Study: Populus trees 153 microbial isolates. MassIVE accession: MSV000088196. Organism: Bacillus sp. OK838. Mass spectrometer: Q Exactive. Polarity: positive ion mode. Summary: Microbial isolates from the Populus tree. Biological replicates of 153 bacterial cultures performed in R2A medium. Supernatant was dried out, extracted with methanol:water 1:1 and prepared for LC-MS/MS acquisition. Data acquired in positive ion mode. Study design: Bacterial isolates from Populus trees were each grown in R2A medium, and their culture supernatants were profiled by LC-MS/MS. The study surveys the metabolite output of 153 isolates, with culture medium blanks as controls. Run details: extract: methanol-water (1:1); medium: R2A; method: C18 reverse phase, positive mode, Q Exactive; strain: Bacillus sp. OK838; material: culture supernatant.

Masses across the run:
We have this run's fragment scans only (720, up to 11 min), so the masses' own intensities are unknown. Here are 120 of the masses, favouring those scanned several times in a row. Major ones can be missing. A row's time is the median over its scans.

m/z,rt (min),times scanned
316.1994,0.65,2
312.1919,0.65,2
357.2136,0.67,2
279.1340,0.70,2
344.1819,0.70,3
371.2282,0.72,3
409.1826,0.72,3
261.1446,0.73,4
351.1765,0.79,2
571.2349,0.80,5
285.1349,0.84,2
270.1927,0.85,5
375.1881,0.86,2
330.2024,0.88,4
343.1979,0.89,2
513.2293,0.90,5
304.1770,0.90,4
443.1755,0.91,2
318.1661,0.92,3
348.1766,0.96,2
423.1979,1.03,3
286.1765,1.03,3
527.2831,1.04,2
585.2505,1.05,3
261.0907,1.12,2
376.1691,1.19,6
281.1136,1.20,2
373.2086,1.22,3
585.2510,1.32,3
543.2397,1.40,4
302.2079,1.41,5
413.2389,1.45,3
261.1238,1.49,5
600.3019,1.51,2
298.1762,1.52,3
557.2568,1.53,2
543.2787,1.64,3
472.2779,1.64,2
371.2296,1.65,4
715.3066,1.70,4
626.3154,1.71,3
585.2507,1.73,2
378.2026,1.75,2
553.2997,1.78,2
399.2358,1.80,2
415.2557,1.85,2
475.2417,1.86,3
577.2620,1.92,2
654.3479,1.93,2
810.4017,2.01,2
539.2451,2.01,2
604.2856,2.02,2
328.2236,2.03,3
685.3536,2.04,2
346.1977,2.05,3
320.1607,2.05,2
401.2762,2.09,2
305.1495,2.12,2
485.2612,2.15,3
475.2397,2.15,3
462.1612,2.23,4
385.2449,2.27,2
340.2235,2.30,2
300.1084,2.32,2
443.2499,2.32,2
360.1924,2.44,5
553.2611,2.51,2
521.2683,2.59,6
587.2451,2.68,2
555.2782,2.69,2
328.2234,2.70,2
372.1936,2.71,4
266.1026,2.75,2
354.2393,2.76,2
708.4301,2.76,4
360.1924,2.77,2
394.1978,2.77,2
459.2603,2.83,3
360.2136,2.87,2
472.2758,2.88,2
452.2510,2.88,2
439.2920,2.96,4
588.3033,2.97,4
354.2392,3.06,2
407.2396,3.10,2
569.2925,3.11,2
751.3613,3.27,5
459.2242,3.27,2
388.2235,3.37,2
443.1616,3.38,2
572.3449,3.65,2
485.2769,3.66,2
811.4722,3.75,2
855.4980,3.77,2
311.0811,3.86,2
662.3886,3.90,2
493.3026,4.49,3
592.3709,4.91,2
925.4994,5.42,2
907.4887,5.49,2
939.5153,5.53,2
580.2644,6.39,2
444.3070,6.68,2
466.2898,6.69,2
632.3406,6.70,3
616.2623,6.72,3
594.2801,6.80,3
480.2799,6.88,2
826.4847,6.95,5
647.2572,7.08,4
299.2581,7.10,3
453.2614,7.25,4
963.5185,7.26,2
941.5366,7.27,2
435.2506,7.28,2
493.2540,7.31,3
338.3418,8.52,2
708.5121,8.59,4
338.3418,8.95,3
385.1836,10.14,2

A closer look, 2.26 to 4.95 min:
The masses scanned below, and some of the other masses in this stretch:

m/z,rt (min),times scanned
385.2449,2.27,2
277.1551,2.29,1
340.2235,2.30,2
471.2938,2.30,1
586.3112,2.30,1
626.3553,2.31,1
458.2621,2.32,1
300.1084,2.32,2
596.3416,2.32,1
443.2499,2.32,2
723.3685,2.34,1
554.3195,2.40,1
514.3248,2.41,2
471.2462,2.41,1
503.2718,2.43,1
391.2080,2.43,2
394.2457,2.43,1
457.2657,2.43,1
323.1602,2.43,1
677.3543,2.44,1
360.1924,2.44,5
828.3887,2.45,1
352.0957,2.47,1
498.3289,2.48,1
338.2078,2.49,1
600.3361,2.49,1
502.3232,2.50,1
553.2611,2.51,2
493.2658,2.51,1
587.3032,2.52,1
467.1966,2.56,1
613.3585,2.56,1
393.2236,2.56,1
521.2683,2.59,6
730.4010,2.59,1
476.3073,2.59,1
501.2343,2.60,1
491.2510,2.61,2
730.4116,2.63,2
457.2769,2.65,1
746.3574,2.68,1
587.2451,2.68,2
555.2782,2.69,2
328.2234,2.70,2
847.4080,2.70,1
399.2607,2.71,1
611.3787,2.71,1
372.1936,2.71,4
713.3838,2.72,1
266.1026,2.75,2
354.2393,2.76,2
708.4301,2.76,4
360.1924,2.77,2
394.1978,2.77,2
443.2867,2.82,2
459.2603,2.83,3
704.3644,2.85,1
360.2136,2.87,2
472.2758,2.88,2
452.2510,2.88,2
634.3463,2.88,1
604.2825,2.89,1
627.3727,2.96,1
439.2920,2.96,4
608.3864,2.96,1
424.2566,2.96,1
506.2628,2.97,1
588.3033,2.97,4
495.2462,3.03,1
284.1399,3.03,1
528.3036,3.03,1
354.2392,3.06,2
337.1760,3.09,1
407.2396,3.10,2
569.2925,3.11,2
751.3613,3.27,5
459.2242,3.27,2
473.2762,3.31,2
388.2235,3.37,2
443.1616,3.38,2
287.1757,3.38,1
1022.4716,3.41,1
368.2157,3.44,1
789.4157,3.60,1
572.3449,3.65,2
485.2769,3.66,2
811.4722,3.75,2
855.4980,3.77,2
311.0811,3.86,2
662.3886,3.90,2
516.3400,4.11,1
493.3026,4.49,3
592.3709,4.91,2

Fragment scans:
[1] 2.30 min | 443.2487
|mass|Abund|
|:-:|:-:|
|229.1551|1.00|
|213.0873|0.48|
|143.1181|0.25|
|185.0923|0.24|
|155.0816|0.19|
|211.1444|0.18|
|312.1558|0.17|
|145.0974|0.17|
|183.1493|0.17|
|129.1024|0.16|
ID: Ion C20H35N4O7+, likely [M+H]+ of C20H34N4O7; structure open. A better scan would help confirm this. Estimated probability 0.78.
Peak assignments: 143.1181 C7H15N2O+; 145.0974 C6H13N2O2+; 155.0816 C7H11N2O2+; 183.1493 C10H19N2O+; 185.0923 C8H13N2O3+; 211.1444 C11H19N2O2+; 213.0873 C9H13N2O4+; 229.1551 C11H21N2O3+; 312.1558 C14H22N3O5+

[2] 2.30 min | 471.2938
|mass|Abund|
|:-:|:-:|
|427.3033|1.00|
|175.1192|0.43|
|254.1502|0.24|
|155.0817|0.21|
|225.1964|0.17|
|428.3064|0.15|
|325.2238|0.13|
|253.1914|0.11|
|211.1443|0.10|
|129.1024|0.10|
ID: Neutral losses: CO2 to 427.3033. By mass alone: 155.0817 C7H11N2O2+.

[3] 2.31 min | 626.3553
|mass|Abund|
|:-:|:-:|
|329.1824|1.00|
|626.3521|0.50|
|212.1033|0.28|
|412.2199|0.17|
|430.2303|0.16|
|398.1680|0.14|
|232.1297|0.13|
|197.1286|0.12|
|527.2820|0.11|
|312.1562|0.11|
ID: Unassigned.

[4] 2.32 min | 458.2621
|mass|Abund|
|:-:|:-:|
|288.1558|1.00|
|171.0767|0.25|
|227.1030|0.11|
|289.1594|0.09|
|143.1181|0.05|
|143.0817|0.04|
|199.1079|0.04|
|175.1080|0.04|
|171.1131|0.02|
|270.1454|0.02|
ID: Ion C20H36N5O7+, likely [M+H]+ of C20H35N5O7; structure open. Estimated probability 0.94.
Peak assignments: 143.0817 C6H11N2O2+; 143.1181 C7H15N2O+; 171.0767 C7H11N2O3+; 175.1080 C7H15N2O3+; 199.1079 C9H15N2O3+; 227.1030 C10H15N2O4+; 288.1558 C12H22N3O5+

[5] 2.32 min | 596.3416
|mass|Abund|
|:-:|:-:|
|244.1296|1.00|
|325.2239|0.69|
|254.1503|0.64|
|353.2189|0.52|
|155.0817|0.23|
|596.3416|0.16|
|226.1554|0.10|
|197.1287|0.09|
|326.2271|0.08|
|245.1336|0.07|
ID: By mass alone: 155.0817 C7H11N2O2+.

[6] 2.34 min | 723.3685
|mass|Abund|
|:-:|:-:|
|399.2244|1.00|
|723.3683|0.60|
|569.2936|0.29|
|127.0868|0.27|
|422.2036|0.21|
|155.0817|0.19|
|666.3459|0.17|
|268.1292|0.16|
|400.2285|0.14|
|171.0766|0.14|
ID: By mass alone: 171.0766 C7H11N2O3+, 155.0817 C7H11N2O2+, 127.0868 C6H11N2O+. Ranked ion formulas (unconfirmed): C32H51N8O11+, score 0.09.

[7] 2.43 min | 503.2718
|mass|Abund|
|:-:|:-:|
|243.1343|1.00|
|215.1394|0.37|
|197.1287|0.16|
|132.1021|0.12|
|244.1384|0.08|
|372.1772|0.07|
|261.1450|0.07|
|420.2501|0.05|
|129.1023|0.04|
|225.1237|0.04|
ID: Tentatively CC(C)CC(N)C(=O)NC(CCC(=O)O)C(=O)NC(CCC(=O)O)C(=O)NC(CC(C)C)C(=O)O or a related isomer (C22H38N4O9, [M+H]+). Estimated probability 0.51.
Chance of each structure for C22H38N4O9 [M+H]+: CC(C)CC(N)C(=O)NC(CCC(=O)O)C(=O)NC(CCC(=O)O)C(=O)NC(CC(C)C)C(=O)O 0.16; other 0.84
Peak assignments: 132.1021 C6H14NO2+; 197.1287 C10H17N2O2+; 215.1394 C10H19N2O3+; 225.1237 C11H17N2O3+; 243.1343 C11H19N2O4+; 261.1450 C11H21N2O5+; 372.1772 C16H26N3O7+

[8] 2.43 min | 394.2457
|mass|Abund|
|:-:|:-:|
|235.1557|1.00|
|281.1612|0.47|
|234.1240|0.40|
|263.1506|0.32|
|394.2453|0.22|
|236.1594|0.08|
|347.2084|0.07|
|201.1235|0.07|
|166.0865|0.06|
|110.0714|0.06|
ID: Ranked ion formulas (unconfirmed): C19H32N5O4+, score 0.81. The first would be C19H31N5O4 as [M+H]+. If C19H32N5O4+: fragment formulas: 347.2084 C18H27N4O3+, 281.1612 C13H21N4O3+, 263.1506 C13H19N4O2+, 235.1557 C12H19N4O+, 234.1240 C12H16N3O2+, 201.1235 C9H17N2O3+, 166.0865 C9H12NO2+, 110.0714 C5H8N3+.

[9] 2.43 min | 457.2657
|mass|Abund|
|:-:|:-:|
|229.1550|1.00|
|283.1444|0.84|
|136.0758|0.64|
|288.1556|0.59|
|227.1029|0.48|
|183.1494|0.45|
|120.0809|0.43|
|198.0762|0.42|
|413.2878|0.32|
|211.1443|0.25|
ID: Ion C21H37N4O7+, likely [M+H]+ of C21H36N4O7; structure open. A better scan would help confirm this. Estimated probability 0.88.
Peak assignments: 120.0809 C8H10N+; 136.0758 C8H10NO+; 183.1494 C10H19N2O+; 198.0762 C9H12NO4+; 211.1443 C11H19N2O2+; 227.1029 C10H15N2O4+; 229.1550 C11H21N2O3+; 288.1556 C12H22N3O5+

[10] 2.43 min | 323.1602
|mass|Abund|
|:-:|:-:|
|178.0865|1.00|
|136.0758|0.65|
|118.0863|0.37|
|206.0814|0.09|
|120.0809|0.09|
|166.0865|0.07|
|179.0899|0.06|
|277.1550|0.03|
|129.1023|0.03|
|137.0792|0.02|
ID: Ion C16H23N2O5+, likely [M+H]+ of C16H22N2O5; structure open. Estimated probability 1.00.
Peak assignments: 118.0863 C5H12NO2+; 120.0809 C8H10N+; 136.0758 C8H10NO+; 166.0865 C9H12NO2+; 178.0865 C10H12NO2+; 206.0814 C11H12NO3+

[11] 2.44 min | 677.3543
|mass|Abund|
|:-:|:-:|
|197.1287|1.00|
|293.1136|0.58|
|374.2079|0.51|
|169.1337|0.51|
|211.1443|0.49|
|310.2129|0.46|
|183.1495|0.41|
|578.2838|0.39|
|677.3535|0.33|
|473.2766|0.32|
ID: By mass alone: 169.1337 C9H17N2O+.

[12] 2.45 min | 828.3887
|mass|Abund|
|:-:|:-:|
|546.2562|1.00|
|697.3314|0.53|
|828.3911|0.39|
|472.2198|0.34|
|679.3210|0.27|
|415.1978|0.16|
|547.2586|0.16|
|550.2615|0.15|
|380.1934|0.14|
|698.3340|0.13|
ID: Ion C38H54N9O12+, likely [M+H]+ of C38H53N9O12; structure open. Estimated probability 0.79.

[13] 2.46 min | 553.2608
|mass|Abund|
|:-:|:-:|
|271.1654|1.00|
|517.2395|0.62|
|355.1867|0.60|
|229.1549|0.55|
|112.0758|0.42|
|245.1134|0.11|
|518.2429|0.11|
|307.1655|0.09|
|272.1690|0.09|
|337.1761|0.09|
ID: Neutral losses: 2 H2O to 517.2395, C12H20O10 to 229.1549. By mass alone: 112.0758 C6H10NO+.

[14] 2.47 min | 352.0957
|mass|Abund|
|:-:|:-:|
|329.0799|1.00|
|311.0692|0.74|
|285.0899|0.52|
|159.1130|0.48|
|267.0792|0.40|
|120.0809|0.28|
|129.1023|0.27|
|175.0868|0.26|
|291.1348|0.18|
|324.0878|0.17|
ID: By mass alone: 120.0809 C8H10N+.

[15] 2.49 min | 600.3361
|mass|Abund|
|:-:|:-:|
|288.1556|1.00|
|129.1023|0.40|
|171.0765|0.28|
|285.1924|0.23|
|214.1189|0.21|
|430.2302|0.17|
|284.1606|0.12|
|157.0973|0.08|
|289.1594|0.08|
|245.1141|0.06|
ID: By mass alone: 171.0765 C7H11N2O3+, 157.0973 C7H13N2O2+.

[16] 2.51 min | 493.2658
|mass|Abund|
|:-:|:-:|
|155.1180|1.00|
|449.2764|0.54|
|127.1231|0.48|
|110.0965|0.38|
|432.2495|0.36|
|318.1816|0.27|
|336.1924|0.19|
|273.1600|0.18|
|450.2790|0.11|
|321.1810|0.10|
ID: Neutral losses: CO2 to 449.2764. By mass alone: 155.1180 C8H15N2O+, 127.1231 C7H15N2+, 110.0965 C7H12N+. Ranked ion formulas (unconfirmed): C24H37N4O7+, score 0.21.

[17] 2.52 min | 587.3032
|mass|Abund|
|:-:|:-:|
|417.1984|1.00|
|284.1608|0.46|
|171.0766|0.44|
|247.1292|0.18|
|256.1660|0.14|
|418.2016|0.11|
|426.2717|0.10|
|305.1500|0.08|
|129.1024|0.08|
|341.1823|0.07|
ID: Ion C25H43N6O10+, likely [M+H]+ of C25H42N6O10; structure open. Estimated probability 0.99. Likely class: Carboxylic acids and derivatives.
Peak assignments: 171.0766 C7H11N2O3+; 247.1292 C10H19N2O5+; 256.1660 C12H22N3O3+; 284.1608 C13H22N3O4+; 417.1984 C17H29N4O8+

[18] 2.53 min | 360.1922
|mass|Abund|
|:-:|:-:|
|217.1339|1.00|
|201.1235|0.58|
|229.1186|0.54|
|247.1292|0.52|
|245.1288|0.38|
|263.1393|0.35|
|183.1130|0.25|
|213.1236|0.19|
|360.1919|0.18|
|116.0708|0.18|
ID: Likely calcium adduct ion: CaC15H32N2O5+. Estimated probability 0.52.

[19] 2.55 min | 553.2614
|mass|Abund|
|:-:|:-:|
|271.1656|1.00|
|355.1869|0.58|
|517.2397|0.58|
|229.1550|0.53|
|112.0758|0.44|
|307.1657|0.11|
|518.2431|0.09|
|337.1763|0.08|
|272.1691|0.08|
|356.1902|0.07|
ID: Ion formula probably C26H42NaO11+. The call may need more than this one scan.

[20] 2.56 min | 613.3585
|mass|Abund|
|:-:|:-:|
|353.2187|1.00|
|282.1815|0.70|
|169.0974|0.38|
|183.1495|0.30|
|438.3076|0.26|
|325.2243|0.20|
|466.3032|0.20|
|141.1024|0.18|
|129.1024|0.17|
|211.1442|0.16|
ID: By mass alone: 169.0974 C8H13N2O2+, 141.1024 C7H13N2O+.

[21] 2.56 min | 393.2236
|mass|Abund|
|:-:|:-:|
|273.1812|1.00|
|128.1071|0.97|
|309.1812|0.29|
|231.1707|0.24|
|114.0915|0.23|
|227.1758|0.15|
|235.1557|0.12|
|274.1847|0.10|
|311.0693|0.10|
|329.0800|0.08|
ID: Ion formula probably C17H33N2O8+. Estimated probability 0.55.
Peak assignments: 114.0915 C6H12NO+; 128.1071 C7H14NO+; 227.1758 C12H23N2O2+; 231.1707 C11H23N2O3+; 273.1812 C13H25N2O4+; 309.1812 C16H25N2O4+

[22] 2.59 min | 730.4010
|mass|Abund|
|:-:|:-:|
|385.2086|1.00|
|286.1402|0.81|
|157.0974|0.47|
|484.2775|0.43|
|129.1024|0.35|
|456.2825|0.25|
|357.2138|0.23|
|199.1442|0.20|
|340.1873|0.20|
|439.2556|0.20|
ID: By mass alone: 157.0974 C7H13N2O2+.

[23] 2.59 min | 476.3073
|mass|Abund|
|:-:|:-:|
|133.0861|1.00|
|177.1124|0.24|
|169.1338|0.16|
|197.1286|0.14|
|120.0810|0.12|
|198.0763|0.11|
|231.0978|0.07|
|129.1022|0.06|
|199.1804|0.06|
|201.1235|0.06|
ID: Likely decaethylene glycol, OCCOCCOCCOCCOCCOCCOCCOCCOCCOCCO or a close isomer (C20H42O11, [M+NH4]+). Estimated probability 0.81.
Chance of each structure for C20H42O11 [M+NH4]+: decaethylene glycol, OCCOCCOCCOCCOCCOCCOCCOCCOCCOCCO 0.37; other 0.63
Peak assignments: 133.0861 C6H13O3+; 177.1124 C8H17O4+; 198.0763 C9H12NO4+

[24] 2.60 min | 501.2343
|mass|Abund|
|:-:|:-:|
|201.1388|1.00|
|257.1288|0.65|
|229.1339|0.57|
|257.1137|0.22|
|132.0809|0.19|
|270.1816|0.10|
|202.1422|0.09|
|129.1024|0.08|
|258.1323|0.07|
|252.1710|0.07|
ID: Ion formula probably C25H33N4O7+. Estimated probability 0.59.
Peak assignments: 132.0809 C9H10N+; 201.1388 C13H17N2+; 229.1339 C14H17N2O+; 252.1710 C13H22N3O2+; 257.1137 C11H17N2O5+; 257.1288 C15H17N2O2+; 270.1816 C13H24N3O3+

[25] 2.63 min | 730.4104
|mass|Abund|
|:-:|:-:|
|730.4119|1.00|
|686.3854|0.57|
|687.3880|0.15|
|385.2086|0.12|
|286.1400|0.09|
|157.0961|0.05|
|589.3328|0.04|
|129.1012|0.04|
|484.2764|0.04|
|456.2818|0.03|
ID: Likely CC(C)C(NC(=O)C(NC(=O)C1CCCN1C(=O)C(N)C(C)O)C(C)C)C(=O)NC(C(=O)N1CCCC1C(=O)N1CCCC1C(=O)O)C(C)C or a close isomer (C34H57N7O9, [M+Na]+). This ion alone may not settle the call. Estimated probability 0.75.
Peak assignments: 456.2818 C21H38N5O6+; 730.4119 precursor

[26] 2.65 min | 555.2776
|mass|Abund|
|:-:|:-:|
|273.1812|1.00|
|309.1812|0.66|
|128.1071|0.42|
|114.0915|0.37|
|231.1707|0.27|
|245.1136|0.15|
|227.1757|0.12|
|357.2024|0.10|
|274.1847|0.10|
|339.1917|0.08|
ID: Neutral losses: C12H20O10 to 231.1707. By mass alone: 128.1071 C7H14NO+, 114.0915 C6H12NO+.

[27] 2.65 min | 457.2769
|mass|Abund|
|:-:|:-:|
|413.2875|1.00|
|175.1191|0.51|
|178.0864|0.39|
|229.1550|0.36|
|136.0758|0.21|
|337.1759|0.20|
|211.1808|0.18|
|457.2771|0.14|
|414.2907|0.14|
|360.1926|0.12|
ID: Neutral losses: CO2 to 413.2875. By mass alone: 136.0758 C8H10NO+.

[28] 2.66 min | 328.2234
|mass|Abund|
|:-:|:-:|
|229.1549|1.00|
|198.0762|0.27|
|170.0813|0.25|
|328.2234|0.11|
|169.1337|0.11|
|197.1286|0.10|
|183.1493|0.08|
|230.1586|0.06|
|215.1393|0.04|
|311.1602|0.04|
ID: Ion C16H30N3O4+, likely [M+H]+ of C16H29N3O4; structure open. Estimated probability 0.97.
Chance of each structure for C16H29N3O4 [M+H]+: Diprotin B, CC(C)CC(NC(=O)C1CCCN1C(=O)C(N)C(C)C)C(=O)O 0.19; CCC(C)C(NC(=O)C1CCCN1C(=O)C(N)C(C)C)C(=O)O 0.09; other 0.72
Peak assignments: 169.1337 C9H17N2O+; 170.0813 C8H12NO3+; 183.1493 C10H19N2O+; 197.1286 C10H17N2O2+; 198.0762 C9H12NO4+; 215.1393 C10H19N2O3+; 229.1549 C11H21N2O3+ (loss of C5H9NO); 328.2234 precursor

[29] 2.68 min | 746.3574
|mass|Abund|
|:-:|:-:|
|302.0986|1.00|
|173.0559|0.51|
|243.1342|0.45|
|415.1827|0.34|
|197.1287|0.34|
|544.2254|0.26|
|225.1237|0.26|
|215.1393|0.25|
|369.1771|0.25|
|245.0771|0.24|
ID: Ion formula probably C31H52N7O14+. Estimated probability 0.56.
Peak assignments: 173.0559 C6H9N2O4+; 197.1287 C10H17N2O2+; 215.1393 C10H19N2O3+; 225.1237 C11H17N2O3+; 243.1342 C11H19N2O4+; 245.0771 C9H13N2O6+; 302.0986 C11H16N3O7+; 544.2254 C22H34N5O11+

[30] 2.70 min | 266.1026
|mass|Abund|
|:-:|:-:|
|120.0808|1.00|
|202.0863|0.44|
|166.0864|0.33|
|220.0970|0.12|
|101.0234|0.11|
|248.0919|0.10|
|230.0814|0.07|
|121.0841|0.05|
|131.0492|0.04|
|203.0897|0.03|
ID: [M+H]+ of C13H15NO5, probably N-succinyl-phenylalanine, O=C(O)CCC(=O)NC(Cc1ccccc1)C(=O)O. Estimated probability 0.74. Likely class: Carboxylic acids and derivatives.
Chance of each structure for C13H15NO5 [M+H]+: N-succinyl-phenylalanine, O=C(O)CCC(=O)NC(Cc1ccccc1)C(=O)O 0.74; other 0.26
Peak assignments: 101.0234 C4H5O3+ (piece *C(=O)CCC(=O)O); 120.0808 C8H10N+ phenylalanine immonium; 166.0864 C9H12NO2+ (piece *NC(Cc1ccccc1)C(=O)O); 202.0863 C12H12NO2+ (loss of CH2O2 + H2O); 220.0970 C12H14NO3+ (loss of CH2O2); 230.0814 C13H12NO3+ (loss of 2 H2O); 248.0919 C13H14NO4+ (loss of H2O)

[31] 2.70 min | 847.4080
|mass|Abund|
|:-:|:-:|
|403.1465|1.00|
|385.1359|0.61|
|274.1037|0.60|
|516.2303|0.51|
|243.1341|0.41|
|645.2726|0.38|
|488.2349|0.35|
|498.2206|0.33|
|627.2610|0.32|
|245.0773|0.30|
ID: Ion formula probably C40H59N6O14+. This ion alone may not settle the call. Estimated probability 0.51.
Peak assignments: 243.1341 C11H19N2O4+; 245.0773 C9H13N2O6+; 274.1037 C10H16N3O6+

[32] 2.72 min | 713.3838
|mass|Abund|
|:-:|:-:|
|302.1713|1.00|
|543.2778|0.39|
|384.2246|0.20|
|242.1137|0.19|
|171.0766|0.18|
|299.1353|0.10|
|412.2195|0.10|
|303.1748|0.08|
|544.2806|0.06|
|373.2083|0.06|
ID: Ion formula C34H54N6NaO9+; adduct and structure open. This ion alone may not settle the call. Estimated probability 0.94.
Peak assignments: 171.0766 C7H11N2O3+; 242.1137 C10H16N3O4+; 299.1353 C12H19N4O5+; 302.1713 C13H24N3O5+; 373.2083 C16H29N4O6+

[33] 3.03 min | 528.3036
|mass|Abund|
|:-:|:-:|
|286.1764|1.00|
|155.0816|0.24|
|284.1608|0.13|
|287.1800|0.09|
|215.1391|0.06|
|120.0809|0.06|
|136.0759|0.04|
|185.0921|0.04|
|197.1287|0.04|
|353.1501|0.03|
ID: By mass alone: 155.0816 C7H11N2O2+, 120.0809 C8H10N+.

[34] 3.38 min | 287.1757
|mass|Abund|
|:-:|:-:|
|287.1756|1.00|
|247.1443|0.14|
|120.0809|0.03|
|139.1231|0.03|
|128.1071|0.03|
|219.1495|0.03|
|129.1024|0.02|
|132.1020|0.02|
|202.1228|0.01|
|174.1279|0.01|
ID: Ion formula C17H23N2O2+; adduct and structure open. Estimated probability 0.96.
Peak assignments: 120.0809 C8H10N+; 128.1071 C7H14NO+; 132.1020 C6H14NO2+; 139.1231 C8H15N2+; 174.1279 C12H16N+; 202.1228 C13H16NO+ (loss of C4H7NO); 219.1495 C13H19N2O+ (loss of C4H4O); 247.1443 C14H19N2O2+ (loss of C3H4); 287.1756 precursor

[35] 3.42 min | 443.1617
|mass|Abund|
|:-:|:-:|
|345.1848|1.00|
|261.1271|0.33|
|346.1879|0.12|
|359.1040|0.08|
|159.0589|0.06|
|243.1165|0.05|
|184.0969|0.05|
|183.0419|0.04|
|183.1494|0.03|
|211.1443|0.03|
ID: Ion C16H32N2O8PS+, likely [M+H]+ of C16H31N2O8PS; structure open. Estimated probability 0.93. Likely class: Carboxylic acids and derivatives.
Chance of each structure for C16H31N2O8PS [M+H]+: CCCCC(=O)SCCNC(=O)CCNC(=O)C(O)C(C)(C)COP(=O)(O)O (in silico) 0.13; CC(C)CC(=O)SCCNC(=O)CCNC(=O)C(O)C(C)(C)COP(=O)(O)O (in silico) 0.06; other 0.81
Peak assignments: 159.0589 C6H11N2OS+; 183.0419 C5H12O5P+; 184.0969 C9H14NO3+; 243.1165 C11H19N2O2S+; 261.1271 C11H21N2O3S+; 345.1848 C16H29N2O4S+ (loss of H3PO4); 359.1040 C11H24N2O7PS+ (loss of C5H8O)

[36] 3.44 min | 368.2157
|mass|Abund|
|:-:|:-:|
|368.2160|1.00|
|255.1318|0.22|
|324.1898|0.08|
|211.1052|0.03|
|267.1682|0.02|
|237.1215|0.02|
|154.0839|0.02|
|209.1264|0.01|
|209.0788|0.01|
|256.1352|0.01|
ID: Ion C16H31N3NaO5+, likely [M+Na]+ of C16H31N3O5; structure open. Estimated probability 0.99.
Chance of each structure for C16H31N3O5 [M+Na]+: Thr-Leu-Leu, CC(C)CC(NC(=O)C(CC(C)C)NC(=O)C(N)C(C)O)C(=O)O 0.19; Thr-Leu-Ile, CCC(C)C(NC(=O)C(CC(C)C)NC(=O)C(N)C(C)O)C(=O)O 0.03; other 0.78
Peak assignments: 154.0839 C6H13NNaO2+; 209.0788 C9H14NaO4+; 209.1264 C9H18N2NaO2+; 211.1052 C8H16N2NaO3+; 237.1215 C10H18N2NaO3+; 255.1318 C10H20N2NaO4+; 267.1682 C12H24N2NaO3+; 324.1898 C14H27N3NaO4+ (loss of C2H4O); 368.2160 precursor

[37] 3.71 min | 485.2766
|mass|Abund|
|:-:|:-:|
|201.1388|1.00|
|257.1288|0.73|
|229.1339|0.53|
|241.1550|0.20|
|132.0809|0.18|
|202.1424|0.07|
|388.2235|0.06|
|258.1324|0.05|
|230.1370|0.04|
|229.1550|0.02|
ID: Ion C26H37N4O5+, likely [M+H]+ of C26H36N4O5; structure open. Estimated probability 0.95.
Peak assignments: 132.0809 C9H10N+; 201.1388 C13H17N2+; 229.1339 C14H17N2O+; 241.1550 C12H21N2O3+; 257.1288 C15H17N2O2+; 388.2235 C21H30N3O4+ (loss of C5H7NO)

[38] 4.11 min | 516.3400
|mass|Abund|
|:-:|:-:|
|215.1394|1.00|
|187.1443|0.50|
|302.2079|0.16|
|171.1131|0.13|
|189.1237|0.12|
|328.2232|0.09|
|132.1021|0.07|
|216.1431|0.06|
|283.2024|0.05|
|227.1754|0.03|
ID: Ion C24H46N5O7+, likely [M+H]+ of C24H45N5O7; structure open. Estimated probability 0.99.
Peak assignments: 132.1021 C6H14NO2+; 171.1131 C8H15N2O2+; 187.1443 C9H19N2O2+; 189.1237 C8H17N2O3+; 215.1394 C10H19N2O3+; 283.2024 C15H27N2O3+; 302.2079 C14H28N3O4+; 328.2232 C16H30N3O4+

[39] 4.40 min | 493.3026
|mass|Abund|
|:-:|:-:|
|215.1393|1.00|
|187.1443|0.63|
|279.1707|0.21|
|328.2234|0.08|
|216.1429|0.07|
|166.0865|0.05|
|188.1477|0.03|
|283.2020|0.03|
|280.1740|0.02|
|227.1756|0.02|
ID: Ion C25H41N4O6+, likely [M+H]+ of C25H40N4O6; structure open. Estimated probability 0.99.
Peak assignments: 166.0865 C9H12NO2+; 187.1443 C9H19N2O2+; 215.1393 C10H19N2O3+; 279.1707 C15H23N2O3+; 328.2234 C16H30N3O4+

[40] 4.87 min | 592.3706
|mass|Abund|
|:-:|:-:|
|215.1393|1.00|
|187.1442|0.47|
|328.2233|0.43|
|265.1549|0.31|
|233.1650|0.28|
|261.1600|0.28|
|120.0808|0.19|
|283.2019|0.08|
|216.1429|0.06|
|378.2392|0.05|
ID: Ion C30H50N5O7+, likely [M+H]+ of C30H49N5O7; structure open. Estimated probability 1.00.
Peak assignments: 120.0808 C8H10N+; 187.1442 C9H19N2O2+; 215.1393 C10H19N2O3+; 233.1650 C14H21N2O+; 261.1600 C15H21N2O2+; 265.1549 C14H21N2O3+; 283.2019 C15H27N2O3+; 328.2233 C16H30N3O4+; 378.2392 C20H32N3O4+

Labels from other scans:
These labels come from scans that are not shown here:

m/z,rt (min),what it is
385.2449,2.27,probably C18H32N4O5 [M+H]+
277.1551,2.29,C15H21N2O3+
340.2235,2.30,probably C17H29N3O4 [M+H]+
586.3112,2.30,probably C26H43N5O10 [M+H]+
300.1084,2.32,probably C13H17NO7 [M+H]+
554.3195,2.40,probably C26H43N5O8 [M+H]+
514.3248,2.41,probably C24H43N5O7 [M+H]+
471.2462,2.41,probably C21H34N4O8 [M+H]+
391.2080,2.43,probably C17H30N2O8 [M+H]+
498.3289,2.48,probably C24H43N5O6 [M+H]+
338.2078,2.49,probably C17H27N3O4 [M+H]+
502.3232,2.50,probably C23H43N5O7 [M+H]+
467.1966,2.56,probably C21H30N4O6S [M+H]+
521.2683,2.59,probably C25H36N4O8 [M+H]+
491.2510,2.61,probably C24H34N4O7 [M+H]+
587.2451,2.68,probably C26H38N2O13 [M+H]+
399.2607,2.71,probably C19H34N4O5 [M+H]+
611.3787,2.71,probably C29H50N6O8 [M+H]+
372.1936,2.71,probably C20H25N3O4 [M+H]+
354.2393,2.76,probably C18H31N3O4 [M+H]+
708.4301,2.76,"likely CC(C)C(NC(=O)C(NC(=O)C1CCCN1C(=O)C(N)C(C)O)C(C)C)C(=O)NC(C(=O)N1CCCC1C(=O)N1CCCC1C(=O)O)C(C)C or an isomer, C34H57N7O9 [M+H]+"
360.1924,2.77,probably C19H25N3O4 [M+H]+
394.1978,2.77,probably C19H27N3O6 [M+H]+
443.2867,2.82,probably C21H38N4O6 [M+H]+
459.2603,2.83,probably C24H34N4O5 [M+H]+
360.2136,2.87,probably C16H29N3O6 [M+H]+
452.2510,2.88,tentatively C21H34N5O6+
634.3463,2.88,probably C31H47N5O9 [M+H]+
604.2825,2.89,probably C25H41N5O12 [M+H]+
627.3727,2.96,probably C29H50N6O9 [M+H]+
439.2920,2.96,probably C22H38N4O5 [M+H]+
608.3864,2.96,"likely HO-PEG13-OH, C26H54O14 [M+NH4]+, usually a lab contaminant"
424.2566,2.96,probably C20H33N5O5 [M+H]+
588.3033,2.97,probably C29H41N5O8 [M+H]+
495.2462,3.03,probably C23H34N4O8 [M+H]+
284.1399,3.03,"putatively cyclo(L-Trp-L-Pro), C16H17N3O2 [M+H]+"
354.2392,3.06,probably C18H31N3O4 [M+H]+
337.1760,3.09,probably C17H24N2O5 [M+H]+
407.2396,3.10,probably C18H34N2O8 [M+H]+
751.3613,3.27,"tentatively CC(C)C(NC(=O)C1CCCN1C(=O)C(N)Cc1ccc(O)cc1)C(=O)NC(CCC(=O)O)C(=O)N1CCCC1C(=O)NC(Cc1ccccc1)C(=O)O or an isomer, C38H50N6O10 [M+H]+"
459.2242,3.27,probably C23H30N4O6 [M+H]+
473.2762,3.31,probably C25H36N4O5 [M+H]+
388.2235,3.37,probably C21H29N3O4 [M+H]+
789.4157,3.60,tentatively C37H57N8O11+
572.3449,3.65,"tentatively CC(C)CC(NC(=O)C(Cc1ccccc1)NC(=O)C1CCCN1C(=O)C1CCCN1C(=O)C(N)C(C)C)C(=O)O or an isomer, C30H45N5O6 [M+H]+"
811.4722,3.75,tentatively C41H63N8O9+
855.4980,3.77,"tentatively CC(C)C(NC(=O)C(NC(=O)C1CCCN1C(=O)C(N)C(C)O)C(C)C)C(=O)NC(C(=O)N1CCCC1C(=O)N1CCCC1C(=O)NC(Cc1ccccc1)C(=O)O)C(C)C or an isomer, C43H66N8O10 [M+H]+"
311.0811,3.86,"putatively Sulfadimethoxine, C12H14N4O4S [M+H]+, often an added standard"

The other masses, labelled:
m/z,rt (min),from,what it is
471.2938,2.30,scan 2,unassigned
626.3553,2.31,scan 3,unassigned
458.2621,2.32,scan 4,probably C20H35N5O7 [M+H]+
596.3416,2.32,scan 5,unassigned
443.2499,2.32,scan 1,probably C20H34N4O7 [M+H]+
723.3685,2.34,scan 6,unassigned
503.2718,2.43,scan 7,"tentatively CC(C)CC(N)C(=O)NC(CCC(=O)O)C(=O)NC(CCC(=O)O)C(=O)NC(CC(C)C)C(=O)O or an isomer, C22H38N4O9 [M+H]+"
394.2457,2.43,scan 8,unassigned
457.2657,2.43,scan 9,probably C21H36N4O7 [M+H]+
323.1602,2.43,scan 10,probably C16H22N2O5 [M+H]+
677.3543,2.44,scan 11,unassigned
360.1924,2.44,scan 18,probably a calcium adduct ion
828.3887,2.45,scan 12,probably C38H53N9O12 [M+H]+
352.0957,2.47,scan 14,unassigned
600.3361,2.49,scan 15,unassigned
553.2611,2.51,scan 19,tentatively C26H42NaO11+
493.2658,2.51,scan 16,unassigned
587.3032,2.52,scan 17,probably C25H42N6O10 [M+H]+
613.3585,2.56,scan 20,unassigned
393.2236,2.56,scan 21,tentatively C17H33N2O8+
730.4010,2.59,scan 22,unassigned
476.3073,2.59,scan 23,"likely decaethylene glycol or an isomer, C20H42O11 [M+NH4]+, usually a lab contaminant"
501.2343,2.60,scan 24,tentatively C25H33N4O7+
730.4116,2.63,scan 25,"likely CC(C)C(NC(=O)C(NC(=O)C1CCCN1C(=O)C(N)C(C)O)C(C)C)C(=O)NC(C(=O)N1CCCC1C(=O)N1CCCC1C(=O)O)C(C)C or an isomer, C34H57N7O9 [M+Na]+"
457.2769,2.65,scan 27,unassigned
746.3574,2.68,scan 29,tentatively C31H52N7O14+
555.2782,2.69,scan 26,unassigned
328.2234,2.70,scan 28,probably C16H29N3O4 [M+H]+
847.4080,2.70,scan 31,tentatively C40H59N6O14+
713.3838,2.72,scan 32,probably C34H54N6NaO9+
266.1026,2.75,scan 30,"likely N-succinyl-phenylalanine, C13H15NO5 [M+H]+"
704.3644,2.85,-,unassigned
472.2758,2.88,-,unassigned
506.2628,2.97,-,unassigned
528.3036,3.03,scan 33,unassigned
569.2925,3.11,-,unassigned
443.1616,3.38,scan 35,probably C16H31N2O8PS [M+H]+
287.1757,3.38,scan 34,C17H23N2O2+
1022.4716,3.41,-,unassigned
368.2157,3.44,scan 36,probably C16H31N3O5 [M+Na]+
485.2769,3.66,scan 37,probably C26H36N4O5 [M+H]+
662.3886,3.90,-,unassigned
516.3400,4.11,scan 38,probably C24H45N5O7 [M+H]+
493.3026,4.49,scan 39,probably C25H40N4O6 [M+H]+
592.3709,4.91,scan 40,probably C30H49N5O7 [M+H]+